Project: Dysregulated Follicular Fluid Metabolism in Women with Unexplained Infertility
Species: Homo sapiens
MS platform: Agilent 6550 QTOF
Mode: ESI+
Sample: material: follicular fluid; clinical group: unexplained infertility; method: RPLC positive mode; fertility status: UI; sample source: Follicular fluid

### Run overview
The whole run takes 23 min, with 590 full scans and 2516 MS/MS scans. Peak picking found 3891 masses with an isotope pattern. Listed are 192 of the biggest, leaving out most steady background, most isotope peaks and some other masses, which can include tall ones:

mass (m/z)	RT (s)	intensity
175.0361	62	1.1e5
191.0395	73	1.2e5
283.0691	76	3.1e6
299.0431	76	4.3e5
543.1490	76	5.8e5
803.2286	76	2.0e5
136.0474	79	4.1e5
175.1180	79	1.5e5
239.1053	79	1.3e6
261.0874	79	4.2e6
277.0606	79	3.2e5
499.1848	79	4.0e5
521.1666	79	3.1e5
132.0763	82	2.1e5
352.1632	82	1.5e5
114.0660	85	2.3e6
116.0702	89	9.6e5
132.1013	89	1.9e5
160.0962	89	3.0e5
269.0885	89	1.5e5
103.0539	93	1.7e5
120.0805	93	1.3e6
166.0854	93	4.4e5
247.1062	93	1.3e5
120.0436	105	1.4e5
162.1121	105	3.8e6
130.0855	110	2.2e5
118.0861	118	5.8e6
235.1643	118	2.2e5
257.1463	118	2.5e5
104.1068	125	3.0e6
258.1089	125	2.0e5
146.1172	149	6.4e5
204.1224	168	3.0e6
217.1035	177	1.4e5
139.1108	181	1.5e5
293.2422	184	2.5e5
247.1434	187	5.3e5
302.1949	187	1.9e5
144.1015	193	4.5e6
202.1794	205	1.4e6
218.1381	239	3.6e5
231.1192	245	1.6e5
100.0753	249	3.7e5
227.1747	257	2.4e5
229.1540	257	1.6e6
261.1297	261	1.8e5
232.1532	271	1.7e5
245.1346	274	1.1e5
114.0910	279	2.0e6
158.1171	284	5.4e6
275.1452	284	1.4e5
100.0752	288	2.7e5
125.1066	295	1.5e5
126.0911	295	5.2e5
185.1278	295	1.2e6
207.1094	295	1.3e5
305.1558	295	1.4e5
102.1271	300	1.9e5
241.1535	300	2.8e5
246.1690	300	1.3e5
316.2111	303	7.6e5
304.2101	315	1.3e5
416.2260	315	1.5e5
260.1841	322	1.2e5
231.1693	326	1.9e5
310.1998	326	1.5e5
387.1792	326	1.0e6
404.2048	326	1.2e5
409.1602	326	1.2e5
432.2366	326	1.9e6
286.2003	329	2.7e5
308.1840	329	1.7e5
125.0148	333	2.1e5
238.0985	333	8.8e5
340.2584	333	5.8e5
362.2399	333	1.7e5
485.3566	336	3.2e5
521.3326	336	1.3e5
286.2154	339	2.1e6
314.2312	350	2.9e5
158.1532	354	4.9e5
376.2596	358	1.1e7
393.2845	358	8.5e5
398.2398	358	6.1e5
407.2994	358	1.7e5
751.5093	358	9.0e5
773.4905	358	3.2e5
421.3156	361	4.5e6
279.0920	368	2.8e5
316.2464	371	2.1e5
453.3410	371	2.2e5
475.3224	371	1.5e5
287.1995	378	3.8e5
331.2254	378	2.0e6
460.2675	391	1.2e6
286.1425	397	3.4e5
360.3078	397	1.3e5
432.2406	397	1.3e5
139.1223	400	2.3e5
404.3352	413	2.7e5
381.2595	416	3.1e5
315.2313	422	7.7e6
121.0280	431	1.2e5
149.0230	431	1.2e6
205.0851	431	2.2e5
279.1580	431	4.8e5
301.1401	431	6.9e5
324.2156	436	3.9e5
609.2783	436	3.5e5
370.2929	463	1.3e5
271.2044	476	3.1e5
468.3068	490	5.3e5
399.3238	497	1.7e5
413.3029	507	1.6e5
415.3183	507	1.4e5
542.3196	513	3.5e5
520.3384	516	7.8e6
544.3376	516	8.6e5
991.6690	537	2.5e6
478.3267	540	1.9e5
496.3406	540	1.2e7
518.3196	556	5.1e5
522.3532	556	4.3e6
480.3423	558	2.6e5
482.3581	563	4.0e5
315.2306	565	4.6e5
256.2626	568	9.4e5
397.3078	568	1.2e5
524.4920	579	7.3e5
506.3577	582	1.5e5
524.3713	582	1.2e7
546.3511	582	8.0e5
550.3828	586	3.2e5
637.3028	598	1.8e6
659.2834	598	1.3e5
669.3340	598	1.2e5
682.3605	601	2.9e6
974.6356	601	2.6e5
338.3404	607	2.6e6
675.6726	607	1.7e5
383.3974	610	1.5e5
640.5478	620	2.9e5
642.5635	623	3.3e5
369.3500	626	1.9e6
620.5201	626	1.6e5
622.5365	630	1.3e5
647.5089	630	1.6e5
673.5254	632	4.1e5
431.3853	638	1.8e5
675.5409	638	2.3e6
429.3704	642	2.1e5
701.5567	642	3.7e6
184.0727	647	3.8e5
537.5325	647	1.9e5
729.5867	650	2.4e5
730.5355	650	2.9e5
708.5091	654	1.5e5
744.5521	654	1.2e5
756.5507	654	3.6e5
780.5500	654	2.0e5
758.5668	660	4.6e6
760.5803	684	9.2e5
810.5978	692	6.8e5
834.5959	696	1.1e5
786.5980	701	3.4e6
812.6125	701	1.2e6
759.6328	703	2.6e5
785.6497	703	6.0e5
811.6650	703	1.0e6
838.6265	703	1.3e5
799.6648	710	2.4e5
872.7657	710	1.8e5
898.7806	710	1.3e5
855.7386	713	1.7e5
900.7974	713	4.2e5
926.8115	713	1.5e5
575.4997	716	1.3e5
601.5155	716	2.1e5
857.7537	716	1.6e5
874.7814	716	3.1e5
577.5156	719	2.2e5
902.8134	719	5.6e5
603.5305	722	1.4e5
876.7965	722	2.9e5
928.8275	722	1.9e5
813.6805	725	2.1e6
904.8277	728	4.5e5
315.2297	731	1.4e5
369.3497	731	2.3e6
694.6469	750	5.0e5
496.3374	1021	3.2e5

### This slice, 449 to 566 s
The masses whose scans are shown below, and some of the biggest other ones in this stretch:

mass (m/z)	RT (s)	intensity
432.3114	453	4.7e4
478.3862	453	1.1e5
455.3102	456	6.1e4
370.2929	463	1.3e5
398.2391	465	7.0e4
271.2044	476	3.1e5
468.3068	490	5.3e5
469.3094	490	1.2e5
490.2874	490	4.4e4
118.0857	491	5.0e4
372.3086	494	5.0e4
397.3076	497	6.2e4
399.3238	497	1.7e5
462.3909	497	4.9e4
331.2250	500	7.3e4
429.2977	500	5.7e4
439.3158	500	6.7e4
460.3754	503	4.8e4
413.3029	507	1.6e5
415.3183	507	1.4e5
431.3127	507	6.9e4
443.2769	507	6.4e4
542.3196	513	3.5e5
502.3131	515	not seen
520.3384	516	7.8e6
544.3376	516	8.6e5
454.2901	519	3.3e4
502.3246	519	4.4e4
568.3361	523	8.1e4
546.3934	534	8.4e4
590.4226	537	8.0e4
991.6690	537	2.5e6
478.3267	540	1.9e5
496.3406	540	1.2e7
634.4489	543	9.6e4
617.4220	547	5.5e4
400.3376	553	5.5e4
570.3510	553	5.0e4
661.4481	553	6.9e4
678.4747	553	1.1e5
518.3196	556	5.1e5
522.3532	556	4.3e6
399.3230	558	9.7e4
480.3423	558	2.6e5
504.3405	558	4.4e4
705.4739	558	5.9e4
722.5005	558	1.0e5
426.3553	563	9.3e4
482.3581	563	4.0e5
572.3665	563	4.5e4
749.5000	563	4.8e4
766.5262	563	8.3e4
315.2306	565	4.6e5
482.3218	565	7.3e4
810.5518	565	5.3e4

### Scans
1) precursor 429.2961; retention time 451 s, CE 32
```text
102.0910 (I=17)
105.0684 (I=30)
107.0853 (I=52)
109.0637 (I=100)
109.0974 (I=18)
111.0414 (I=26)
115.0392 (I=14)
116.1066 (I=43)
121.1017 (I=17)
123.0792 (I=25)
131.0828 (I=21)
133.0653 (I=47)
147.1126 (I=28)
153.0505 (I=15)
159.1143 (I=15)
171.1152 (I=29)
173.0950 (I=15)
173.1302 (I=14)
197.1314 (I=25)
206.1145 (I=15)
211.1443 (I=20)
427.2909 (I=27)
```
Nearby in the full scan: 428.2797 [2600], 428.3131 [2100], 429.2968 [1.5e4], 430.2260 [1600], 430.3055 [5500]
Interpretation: Ion formula probably C27H41O4+. This scan alone may not settle the call.

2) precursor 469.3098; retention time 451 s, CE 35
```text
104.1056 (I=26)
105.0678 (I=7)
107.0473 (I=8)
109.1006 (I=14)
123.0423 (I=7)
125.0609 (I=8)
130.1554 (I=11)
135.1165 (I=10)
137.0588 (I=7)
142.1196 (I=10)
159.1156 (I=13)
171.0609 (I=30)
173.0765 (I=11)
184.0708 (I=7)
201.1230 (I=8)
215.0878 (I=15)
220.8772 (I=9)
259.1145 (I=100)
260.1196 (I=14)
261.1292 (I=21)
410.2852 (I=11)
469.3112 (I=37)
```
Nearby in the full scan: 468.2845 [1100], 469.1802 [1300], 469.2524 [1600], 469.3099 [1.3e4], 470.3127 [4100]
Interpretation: Low-mass fragments fit 159.1156 C12H15+, 135.1165 C10H15+, 109.1006 C8H13+.

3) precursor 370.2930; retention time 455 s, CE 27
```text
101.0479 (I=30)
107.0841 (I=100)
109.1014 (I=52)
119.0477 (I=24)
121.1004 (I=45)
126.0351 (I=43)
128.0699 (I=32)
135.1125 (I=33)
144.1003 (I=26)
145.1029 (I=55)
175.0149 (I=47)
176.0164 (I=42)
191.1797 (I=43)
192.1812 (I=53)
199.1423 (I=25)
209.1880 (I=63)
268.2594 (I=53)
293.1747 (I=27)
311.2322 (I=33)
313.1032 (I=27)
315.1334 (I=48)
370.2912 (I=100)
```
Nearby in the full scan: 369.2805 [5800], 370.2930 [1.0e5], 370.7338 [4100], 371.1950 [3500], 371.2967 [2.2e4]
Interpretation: Ion formula C21H40NO4+; adduct and structure open. This scan alone may not settle the call.

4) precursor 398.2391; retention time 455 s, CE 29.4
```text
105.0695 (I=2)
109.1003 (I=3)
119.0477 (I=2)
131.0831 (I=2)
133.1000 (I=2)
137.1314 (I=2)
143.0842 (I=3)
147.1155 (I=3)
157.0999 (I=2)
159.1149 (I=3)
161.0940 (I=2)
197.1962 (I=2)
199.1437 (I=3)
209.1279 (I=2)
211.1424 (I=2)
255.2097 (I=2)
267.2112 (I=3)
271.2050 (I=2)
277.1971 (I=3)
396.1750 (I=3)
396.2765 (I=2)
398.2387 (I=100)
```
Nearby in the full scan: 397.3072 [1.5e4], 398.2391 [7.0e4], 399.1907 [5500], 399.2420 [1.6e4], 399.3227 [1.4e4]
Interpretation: Ion formula probably C21H33N3NaO3+. This ion alone may not settle the call.
Annotated peaks: 398.2387 C21H33N3NaO3+ precursor; 271.2050 C19H27O+; 255.2097 C19H27+; 211.1424 C11H19N2O2+; 161.0940 C9H11N3+•; 159.1149 C12H15+; 157.0999 C12H13+; 147.1155 C11H15+; 143.0842 C11H11+; 137.1314 C10H17+; 133.1000 C10H13+; 119.0477 C8H7O+; 109.1003 C8H13+; 105.0695 C8H9+

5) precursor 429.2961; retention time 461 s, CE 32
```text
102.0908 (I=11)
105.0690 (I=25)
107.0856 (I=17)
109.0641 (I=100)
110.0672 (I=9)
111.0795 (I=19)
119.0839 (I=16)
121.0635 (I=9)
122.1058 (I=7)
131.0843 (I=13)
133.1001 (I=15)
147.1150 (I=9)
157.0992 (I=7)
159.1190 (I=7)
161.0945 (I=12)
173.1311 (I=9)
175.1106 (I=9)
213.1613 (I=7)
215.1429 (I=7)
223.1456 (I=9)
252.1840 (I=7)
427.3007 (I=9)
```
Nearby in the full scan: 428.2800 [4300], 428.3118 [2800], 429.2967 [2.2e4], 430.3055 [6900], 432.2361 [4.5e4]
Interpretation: Ion formula probably C27H41O4+. This scan alone may not settle the call.
Annotated peaks: 175.1106 C12H15O+; 173.1311 C13H17+; 161.0945 C11H13O+; 157.0992 C12H13+; 147.1150 C11H15+; 133.1001 C10H13+; 131.0843 C10H11+; 121.0635 C8H9O+; 119.0839 C9H11+; 111.0795 C7H11O+; 109.0641 C7H9O+; 107.0856 C8H11+; 105.0690 C8H9+

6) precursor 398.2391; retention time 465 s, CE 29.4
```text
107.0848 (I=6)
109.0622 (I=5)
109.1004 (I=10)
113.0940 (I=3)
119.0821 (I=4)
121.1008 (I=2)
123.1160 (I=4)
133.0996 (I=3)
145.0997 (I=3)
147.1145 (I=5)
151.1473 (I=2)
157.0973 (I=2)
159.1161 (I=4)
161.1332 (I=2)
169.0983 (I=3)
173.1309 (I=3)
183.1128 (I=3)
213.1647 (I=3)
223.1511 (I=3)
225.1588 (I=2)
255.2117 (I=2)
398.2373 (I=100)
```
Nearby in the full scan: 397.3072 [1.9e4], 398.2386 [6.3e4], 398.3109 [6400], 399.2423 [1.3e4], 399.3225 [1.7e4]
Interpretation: C21H33N3NaO3+; most likely C21H33N3O3 as [M+Na]+. No structure assigned. This ion alone may not settle the call.
Annotated peaks: 398.2373 C21H33N3NaO3+ precursor; 225.1588 C12H21N2O2+; 173.1309 C13H17+; 159.1161 C12H15+; 151.1473 C11H19+; 145.0997 C11H13+; 133.0996 C10H13+; 123.1160 C9H15+; 121.1008 C9H13+; 109.1004 C8H13+; 109.0622 C5H10NaO+; 107.0848 C8H11+

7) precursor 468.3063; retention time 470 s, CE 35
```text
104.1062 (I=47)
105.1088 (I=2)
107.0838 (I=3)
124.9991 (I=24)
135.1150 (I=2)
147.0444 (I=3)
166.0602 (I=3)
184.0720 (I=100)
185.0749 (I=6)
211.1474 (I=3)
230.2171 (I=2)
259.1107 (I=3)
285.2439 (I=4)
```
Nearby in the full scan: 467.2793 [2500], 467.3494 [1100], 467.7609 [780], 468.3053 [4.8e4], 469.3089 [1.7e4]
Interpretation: [M+H]+ of LPC 14:0, C22H46NO7P (rule-based lipid annotation).
Annotated peaks: 184.0720 C5H15NO4P+; 124.9991 C2H6O4P+; 104.1062 C5H14NO+

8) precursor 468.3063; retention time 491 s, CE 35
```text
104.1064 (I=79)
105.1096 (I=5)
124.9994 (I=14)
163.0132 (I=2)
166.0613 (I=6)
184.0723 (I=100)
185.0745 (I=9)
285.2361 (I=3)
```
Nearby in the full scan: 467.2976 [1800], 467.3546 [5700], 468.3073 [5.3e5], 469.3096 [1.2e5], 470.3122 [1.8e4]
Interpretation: Lipid: LPC 14:0 (C22H46NO7P, [M+H]+). Branching and the place of the chain on the backbone are not determined.
Annotated peaks: 184.0723 C5H15NO4P+; 166.0613 C5H13NO3P+; 124.9994 C2H6O4P+; 104.1064 C5H14NO+

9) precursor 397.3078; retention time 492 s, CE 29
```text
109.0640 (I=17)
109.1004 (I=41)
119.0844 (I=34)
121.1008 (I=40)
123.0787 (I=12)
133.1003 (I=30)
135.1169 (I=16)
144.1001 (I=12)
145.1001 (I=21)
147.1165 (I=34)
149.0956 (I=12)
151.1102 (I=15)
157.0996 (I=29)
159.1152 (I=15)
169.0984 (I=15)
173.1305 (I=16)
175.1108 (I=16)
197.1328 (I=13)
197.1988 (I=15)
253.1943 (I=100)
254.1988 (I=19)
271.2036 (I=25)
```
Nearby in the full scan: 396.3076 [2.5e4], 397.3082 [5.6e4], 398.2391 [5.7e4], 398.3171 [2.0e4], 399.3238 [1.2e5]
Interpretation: C27H41O2+; most likely C27H40O2 as [M+H]+. No structure assigned.
Annotated peaks: 271.2036 C19H27O+; 253.1943 C19H25+; 175.1108 C12H15O+; 173.1305 C13H17+; 159.1152 C12H15+; 157.0996 C12H13+; 151.1102 C10H15O+; 149.0956 C10H13O+; 147.1165 C11H15+; 145.1001 C11H13+; 135.1169 C10H15+; 133.1003 C10H13+; 121.1008 C9H13+; 119.0844 C9H11+; 109.1004 C8H13+; 109.0640 C7H9O+

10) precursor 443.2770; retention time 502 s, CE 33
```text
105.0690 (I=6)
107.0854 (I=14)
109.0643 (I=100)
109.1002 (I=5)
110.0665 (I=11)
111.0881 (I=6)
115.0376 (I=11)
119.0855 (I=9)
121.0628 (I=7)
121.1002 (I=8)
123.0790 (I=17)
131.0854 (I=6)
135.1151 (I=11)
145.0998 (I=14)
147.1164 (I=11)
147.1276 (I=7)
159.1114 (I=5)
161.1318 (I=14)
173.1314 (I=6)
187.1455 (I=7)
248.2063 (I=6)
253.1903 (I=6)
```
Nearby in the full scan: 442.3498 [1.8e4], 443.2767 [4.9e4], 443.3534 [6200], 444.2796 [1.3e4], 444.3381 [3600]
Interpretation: Ion formula probably C27H39O5+. Class: Steroids and steroid derivatives.
Annotated peaks: 173.1314 C13H17+; 161.1318 C12H17+; 147.1164 C11H15+; 145.0998 C11H13+; 135.1151 C10H15+; 131.0854 C10H11+; 123.0790 C8H11O+; 121.1002 C9H13+; 119.0855 C9H11+; 115.0376 C5H7O3+; 109.1002 C8H13+; 109.0643 C7H9O+; 107.0854 C8H11+; 105.0690 C8H9+

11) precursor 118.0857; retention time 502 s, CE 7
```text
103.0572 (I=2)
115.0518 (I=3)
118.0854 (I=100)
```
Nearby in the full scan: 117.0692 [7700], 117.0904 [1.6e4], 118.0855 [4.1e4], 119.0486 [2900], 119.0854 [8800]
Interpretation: Ion formula C5H12NO2+; adduct and structure open. This scan alone may not settle the call.

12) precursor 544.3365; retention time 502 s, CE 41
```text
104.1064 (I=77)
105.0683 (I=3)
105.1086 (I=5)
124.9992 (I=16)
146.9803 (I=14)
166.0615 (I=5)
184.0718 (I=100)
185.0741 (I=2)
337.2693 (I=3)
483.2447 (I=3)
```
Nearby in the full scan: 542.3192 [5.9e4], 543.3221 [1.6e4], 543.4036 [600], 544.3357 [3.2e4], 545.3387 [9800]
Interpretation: Probably LPC 20:4, C28H50NO7P, as [M+H]+.
Annotated peaks: 184.0718 C5H15NO4P+; 166.0615 C5H13NO3P+; 124.9992 C2H6O4P+; 104.1064 C5H14NO+

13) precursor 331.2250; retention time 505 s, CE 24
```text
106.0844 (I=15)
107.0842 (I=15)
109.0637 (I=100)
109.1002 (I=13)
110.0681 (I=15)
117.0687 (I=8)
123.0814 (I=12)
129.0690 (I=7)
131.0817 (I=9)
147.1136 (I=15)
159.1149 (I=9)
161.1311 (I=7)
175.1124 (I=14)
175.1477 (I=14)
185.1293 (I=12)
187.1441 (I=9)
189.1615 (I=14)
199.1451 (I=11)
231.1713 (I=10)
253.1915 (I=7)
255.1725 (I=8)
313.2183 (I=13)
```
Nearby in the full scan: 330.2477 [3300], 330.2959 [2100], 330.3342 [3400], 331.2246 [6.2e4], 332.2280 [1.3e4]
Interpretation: [M+H]+ of C21H30O3; probably hydroxyprogesterone, CC(=O)C1(O)CCC2C3CCC4=CC(=O)CCC4(C)C3CCC21C or a near isomer. Class: Steroids and steroid derivatives. This scan alone may not settle the call.
Candidates for C21H30O3 [M+H]+, with the chance of each: hydroxyprogesterone, CC(=O)C1(O)CCC2C3CCC4=CC(=O)CCC4(C)C3CCC21C 0.40; 16alpha-hydroxyprogesterone, CC(=O)C1C(O)CC2C3CCC4=CC(=O)CCC4(C)C3CCC21C 0.14; 21-hydroxyprogesterone64-85-7, CC12CCC(=O)C=C1CCC1C2CCC2(C)C(C(=O)CO)CCC12 0.07; CC(=O)C1(O)CC(C)C2C3CCC4=CC(=O)CCC4C3CCC21C 0.06; CC(=O)C1CCC2(O)C3CCC4=CC(=O)CCC4(C)C3CCC12C 0.05; other 0.28
Annotated peaks: 255.1725 C18H23O+ (C3H8O2 lost); 175.1477 C13H19+; 161.1311 C12H17+; 159.1149 C12H15+; 129.0690 C10H9+; 117.0687 C9H9+; 109.1002 C8H13+; 109.0637 C7H9O+; 107.0842 C8H11+

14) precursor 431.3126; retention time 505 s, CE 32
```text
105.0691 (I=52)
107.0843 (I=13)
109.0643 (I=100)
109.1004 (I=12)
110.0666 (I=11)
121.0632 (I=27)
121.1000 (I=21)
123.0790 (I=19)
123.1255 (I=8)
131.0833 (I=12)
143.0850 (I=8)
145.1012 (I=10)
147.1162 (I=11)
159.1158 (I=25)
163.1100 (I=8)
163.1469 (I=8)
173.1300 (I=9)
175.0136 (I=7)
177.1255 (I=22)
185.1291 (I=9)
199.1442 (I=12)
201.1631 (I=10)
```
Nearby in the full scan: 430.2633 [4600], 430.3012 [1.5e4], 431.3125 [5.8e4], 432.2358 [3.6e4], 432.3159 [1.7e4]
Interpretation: C27H43O4+; most likely C27H42O4 as [M+H]+. No structure assigned. Class: Steroids and steroid derivatives.
Annotated peaks: 201.1631 C15H21+; 177.1255 C12H17O+; 163.1469 C12H19+; 163.1100 C11H15O+; 159.1158 C12H15+; 147.1162 C11H15+; 145.1012 C11H13+; 143.0850 C11H11+; 123.0790 C8H11O+; 121.1000 C9H13+; 121.0632 C8H9O+; 109.1004 C8H13+; 109.0643 C7H9O+; 107.0843 C8H11+; 105.0691 C8H9+

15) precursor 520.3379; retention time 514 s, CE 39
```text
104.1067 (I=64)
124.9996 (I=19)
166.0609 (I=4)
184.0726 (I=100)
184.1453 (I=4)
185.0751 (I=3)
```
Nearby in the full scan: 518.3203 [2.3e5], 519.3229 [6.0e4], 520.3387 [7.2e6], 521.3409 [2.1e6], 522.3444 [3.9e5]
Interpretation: Lipid: LPC 18:2 (C26H50NO7P, [M+H]+).
Annotated peaks: 184.0726 C5H15NO4P+; 166.0609 C5H13NO3P+; 124.9996 C2H6O4P+; 104.1067 C5H14NO+

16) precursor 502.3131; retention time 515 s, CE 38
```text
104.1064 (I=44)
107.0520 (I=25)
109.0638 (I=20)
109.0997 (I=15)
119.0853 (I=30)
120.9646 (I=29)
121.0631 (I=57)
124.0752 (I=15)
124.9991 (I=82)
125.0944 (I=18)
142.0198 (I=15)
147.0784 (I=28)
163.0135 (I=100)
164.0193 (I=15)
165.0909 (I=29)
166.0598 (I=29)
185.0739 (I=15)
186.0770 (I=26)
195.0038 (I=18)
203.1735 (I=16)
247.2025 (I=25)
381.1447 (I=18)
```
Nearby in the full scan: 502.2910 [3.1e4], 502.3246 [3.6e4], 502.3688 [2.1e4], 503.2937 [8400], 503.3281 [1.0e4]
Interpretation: Low-mass fragments fit 124.0752 C7H10NO+, 119.0853 C9H11+, 104.1064 C5H14NO+. Possible markers: 104.1064 (choline).

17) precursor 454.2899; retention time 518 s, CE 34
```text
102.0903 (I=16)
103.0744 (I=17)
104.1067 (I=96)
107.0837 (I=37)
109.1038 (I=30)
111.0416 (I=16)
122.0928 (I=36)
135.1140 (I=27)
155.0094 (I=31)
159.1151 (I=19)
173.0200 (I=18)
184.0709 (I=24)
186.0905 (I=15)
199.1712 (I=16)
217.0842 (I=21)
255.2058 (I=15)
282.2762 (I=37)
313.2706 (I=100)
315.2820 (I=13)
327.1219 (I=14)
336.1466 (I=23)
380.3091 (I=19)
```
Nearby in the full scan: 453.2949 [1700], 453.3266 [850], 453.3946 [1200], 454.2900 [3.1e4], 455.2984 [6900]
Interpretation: Ion formula probably C21H45NO7P+.

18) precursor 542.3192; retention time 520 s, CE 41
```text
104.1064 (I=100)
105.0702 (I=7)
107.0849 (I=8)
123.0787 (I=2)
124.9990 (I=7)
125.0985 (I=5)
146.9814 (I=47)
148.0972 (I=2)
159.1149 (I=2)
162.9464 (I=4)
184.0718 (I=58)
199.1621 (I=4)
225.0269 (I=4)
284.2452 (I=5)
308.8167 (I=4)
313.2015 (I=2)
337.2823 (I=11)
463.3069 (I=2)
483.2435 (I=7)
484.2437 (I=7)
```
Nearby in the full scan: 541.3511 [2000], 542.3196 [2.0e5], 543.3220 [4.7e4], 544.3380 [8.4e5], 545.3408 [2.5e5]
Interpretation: Appears at about the same time as scan 15, and the two masses fit one molecule, C26H50NO7P, as [M+H]+ there and [M+Na]+ here. Probably LPC 18:2, C26H50NO7P, as [M+Na]+.
Annotated peaks: 483.2435 C23H41NaO7P+ (C3H9N lost); 225.0269 C8H11NaO4P+; 146.9814 C2H5NaO4P+; 107.0849 C8H11+; 105.0702 C8H9+; 104.1064 C5H14NO+

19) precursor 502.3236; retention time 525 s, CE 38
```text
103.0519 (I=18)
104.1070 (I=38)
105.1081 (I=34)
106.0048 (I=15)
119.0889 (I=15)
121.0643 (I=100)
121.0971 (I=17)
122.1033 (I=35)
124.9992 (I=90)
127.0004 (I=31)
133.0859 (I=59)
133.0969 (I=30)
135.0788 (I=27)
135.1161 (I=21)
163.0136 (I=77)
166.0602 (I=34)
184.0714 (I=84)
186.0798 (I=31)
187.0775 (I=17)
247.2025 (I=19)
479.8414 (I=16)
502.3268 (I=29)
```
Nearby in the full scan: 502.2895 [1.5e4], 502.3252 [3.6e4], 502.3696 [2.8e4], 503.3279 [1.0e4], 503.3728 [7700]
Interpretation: Ion formula probably C24H50NNaO6P+. The call may need more than this one scan. The spectrum may be mixed.
Annotated peaks: 502.3268 C24H50NNaO6P+ precursor; 247.2025 C15H28NaO+; 135.1161 C10H15+; 135.0788 C9H11O+; 121.0643 C8H9O+; 104.1070 C5H14NO+

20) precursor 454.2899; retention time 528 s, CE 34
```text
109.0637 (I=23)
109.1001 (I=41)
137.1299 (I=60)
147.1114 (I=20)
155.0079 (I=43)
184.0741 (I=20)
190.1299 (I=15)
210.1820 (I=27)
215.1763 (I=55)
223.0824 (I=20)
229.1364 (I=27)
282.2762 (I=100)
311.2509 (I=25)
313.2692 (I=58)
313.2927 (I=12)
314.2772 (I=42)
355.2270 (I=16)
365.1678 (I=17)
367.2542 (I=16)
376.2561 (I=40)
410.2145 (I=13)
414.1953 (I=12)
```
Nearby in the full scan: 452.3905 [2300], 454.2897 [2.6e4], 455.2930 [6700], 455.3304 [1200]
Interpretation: Ion formula C21H45NO7P+; adduct and structure open. This scan alone may not settle the call.

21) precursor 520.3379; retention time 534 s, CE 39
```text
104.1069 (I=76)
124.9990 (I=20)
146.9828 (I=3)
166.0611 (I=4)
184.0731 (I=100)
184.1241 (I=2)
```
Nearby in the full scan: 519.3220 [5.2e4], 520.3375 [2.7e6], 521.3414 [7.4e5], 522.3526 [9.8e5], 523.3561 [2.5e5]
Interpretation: C26H51NO7P+; most likely C26H50NO7P as [M+H]+. No structure assigned. Class: Glycerophospholipids.
Annotated peaks: 184.0731 C5H15NO4P+; 166.0611 C5H13NO3P+; 124.9990 C2H6O4P+; 104.1069 C5H14NO+

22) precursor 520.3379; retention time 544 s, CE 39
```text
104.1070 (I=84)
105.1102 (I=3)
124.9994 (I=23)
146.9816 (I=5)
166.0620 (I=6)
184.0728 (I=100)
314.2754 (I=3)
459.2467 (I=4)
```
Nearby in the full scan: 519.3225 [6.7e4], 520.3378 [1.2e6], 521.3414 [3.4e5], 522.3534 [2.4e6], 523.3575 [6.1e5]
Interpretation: C26H51NO7P+; most likely C26H50NO7P as [M+H]+. No structure assigned. Class: Glycerophospholipids.
Annotated peaks: 184.0728 C5H15NO4P+; 166.0620 C5H13NO3P+; 124.9994 C2H6O4P+; 104.1070 C5H14NO+

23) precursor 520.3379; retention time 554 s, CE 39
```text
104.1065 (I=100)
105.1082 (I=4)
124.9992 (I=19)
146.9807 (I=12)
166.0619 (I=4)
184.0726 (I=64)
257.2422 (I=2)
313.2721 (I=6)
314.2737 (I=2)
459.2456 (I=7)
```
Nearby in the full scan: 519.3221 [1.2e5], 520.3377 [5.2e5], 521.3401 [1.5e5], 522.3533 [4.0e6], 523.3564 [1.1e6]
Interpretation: C26H51NO7P+; most likely C26H50NO7P as [M+H]+. No structure assigned. Class: Glycerophospholipids.
Annotated peaks: 313.2721 C19H37O3+; 184.0726 C5H15NO4P+; 166.0619 C5H13NO3P+; 124.9992 C2H6O4P+; 104.1065 C5H14NO+

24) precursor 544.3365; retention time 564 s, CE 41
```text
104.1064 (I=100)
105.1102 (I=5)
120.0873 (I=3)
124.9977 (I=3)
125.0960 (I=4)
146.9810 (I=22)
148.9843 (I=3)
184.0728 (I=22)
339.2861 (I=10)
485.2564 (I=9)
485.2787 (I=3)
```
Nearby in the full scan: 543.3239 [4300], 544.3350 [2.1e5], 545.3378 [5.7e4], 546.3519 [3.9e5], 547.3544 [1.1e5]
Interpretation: Tentatively the lipid LPC 18:1 (C26H52NO7P, [M+Na]+). This ion alone may not settle the call.
Annotated peaks: 146.9810 C2H5NaO4P+; 125.0960 C8H13O+; 104.1064 C5H14NO+

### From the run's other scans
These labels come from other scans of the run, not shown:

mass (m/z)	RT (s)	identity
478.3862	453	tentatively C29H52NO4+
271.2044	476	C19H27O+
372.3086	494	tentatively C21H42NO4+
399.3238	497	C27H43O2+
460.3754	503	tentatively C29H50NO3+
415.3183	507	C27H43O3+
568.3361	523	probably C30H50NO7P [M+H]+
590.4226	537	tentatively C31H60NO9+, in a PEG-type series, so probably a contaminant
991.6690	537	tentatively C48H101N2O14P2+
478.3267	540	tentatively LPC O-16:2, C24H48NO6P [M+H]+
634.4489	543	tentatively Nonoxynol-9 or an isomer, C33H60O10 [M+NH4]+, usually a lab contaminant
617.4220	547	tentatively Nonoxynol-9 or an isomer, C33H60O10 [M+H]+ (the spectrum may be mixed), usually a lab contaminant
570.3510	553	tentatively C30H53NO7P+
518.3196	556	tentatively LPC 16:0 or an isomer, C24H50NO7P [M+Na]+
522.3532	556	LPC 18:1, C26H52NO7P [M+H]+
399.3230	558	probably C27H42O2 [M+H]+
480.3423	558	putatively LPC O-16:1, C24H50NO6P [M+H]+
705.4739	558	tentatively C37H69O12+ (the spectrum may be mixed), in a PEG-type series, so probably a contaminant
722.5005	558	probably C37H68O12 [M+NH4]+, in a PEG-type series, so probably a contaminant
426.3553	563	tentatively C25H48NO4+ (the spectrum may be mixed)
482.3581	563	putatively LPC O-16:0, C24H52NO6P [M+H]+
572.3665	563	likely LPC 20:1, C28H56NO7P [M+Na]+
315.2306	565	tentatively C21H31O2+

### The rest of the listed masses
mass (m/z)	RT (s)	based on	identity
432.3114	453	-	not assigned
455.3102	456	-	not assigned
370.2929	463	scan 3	probably C21H40NO4+
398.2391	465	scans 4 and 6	probably C21H33N3O3 [M+Na]+
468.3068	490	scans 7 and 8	LPC 14:0, C22H46NO7P [M+H]+
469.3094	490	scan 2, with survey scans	probably an isotope peak of 468.3068
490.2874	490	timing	probably [M+Na]+ of the molecule that gives 468.3068 (LPC 14:0)
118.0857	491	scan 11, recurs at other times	probably C5H12NO2+ (perhaps background, or a peak's tail)
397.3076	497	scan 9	probably C27H40O2 [M+H]+
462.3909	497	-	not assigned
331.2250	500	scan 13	likely hydroxyprogesterone or an isomer, C21H30O3 [M+H]+
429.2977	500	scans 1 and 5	tentatively C27H41O4+
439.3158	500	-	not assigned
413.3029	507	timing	probably [M+H-H2O]+ of the molecule that gives 431.3127 (C27H42O4)
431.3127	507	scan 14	probably C27H42O4 [M+H]+
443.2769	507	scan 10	tentatively C27H39O5+
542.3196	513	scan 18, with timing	probably [M+Na]+ of the molecule that gives 520.3384 (LPC 18:2)
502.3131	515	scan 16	not assigned
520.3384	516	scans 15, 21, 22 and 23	LPC 18:2, C26H50NO7P [M+H]+
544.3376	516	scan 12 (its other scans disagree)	likely LPC 20:4, C28H50NO7P [M+H]+
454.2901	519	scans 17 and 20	tentatively C21H45NO7P+
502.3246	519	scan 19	tentatively C24H50NNaO6P+ (the spectrum may be mixed)
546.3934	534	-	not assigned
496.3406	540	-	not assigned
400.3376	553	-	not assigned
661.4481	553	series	likely a PEG-type polymer or detergent, in a series with steps of C2H4O
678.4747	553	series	likely a PEG-type polymer or detergent, in a series with steps of C2H4O
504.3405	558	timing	probably [M+Na]+ of the molecule that gives 482.3581 (putatively LPC O-16:0)
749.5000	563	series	likely a PEG-type polymer or detergent, in a series with steps of C2H4O
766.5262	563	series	likely a PEG-type polymer or detergent, in a series with steps of C2H4O
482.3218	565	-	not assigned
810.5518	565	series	likely a PEG-type polymer or detergent, in a series with steps of C2H4O

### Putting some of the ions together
- At 490 s, 2 masses probably come from one molecule, LPC 14:0 (C22H46NO7P): 468.3068 [M+H]+ and 490.2874 [M+Na]+.
- At 507 s, 2 masses probably come from one molecule, C27H42O4: 431.3127 [M+H]+ and 413.3029 [M+H-H2O]+.
- At 516 s, 2 masses probably come from one molecule, LPC 18:2 (C26H50NO7P): 520.3384 [M+H]+ and 542.3196 [M+Na]+.
- At 563 s, 2 masses probably come from one molecule, putatively LPC O-16:0 (C24H52NO6P): 482.3581 [M+H]+ and 504.3405 [M+Na]+.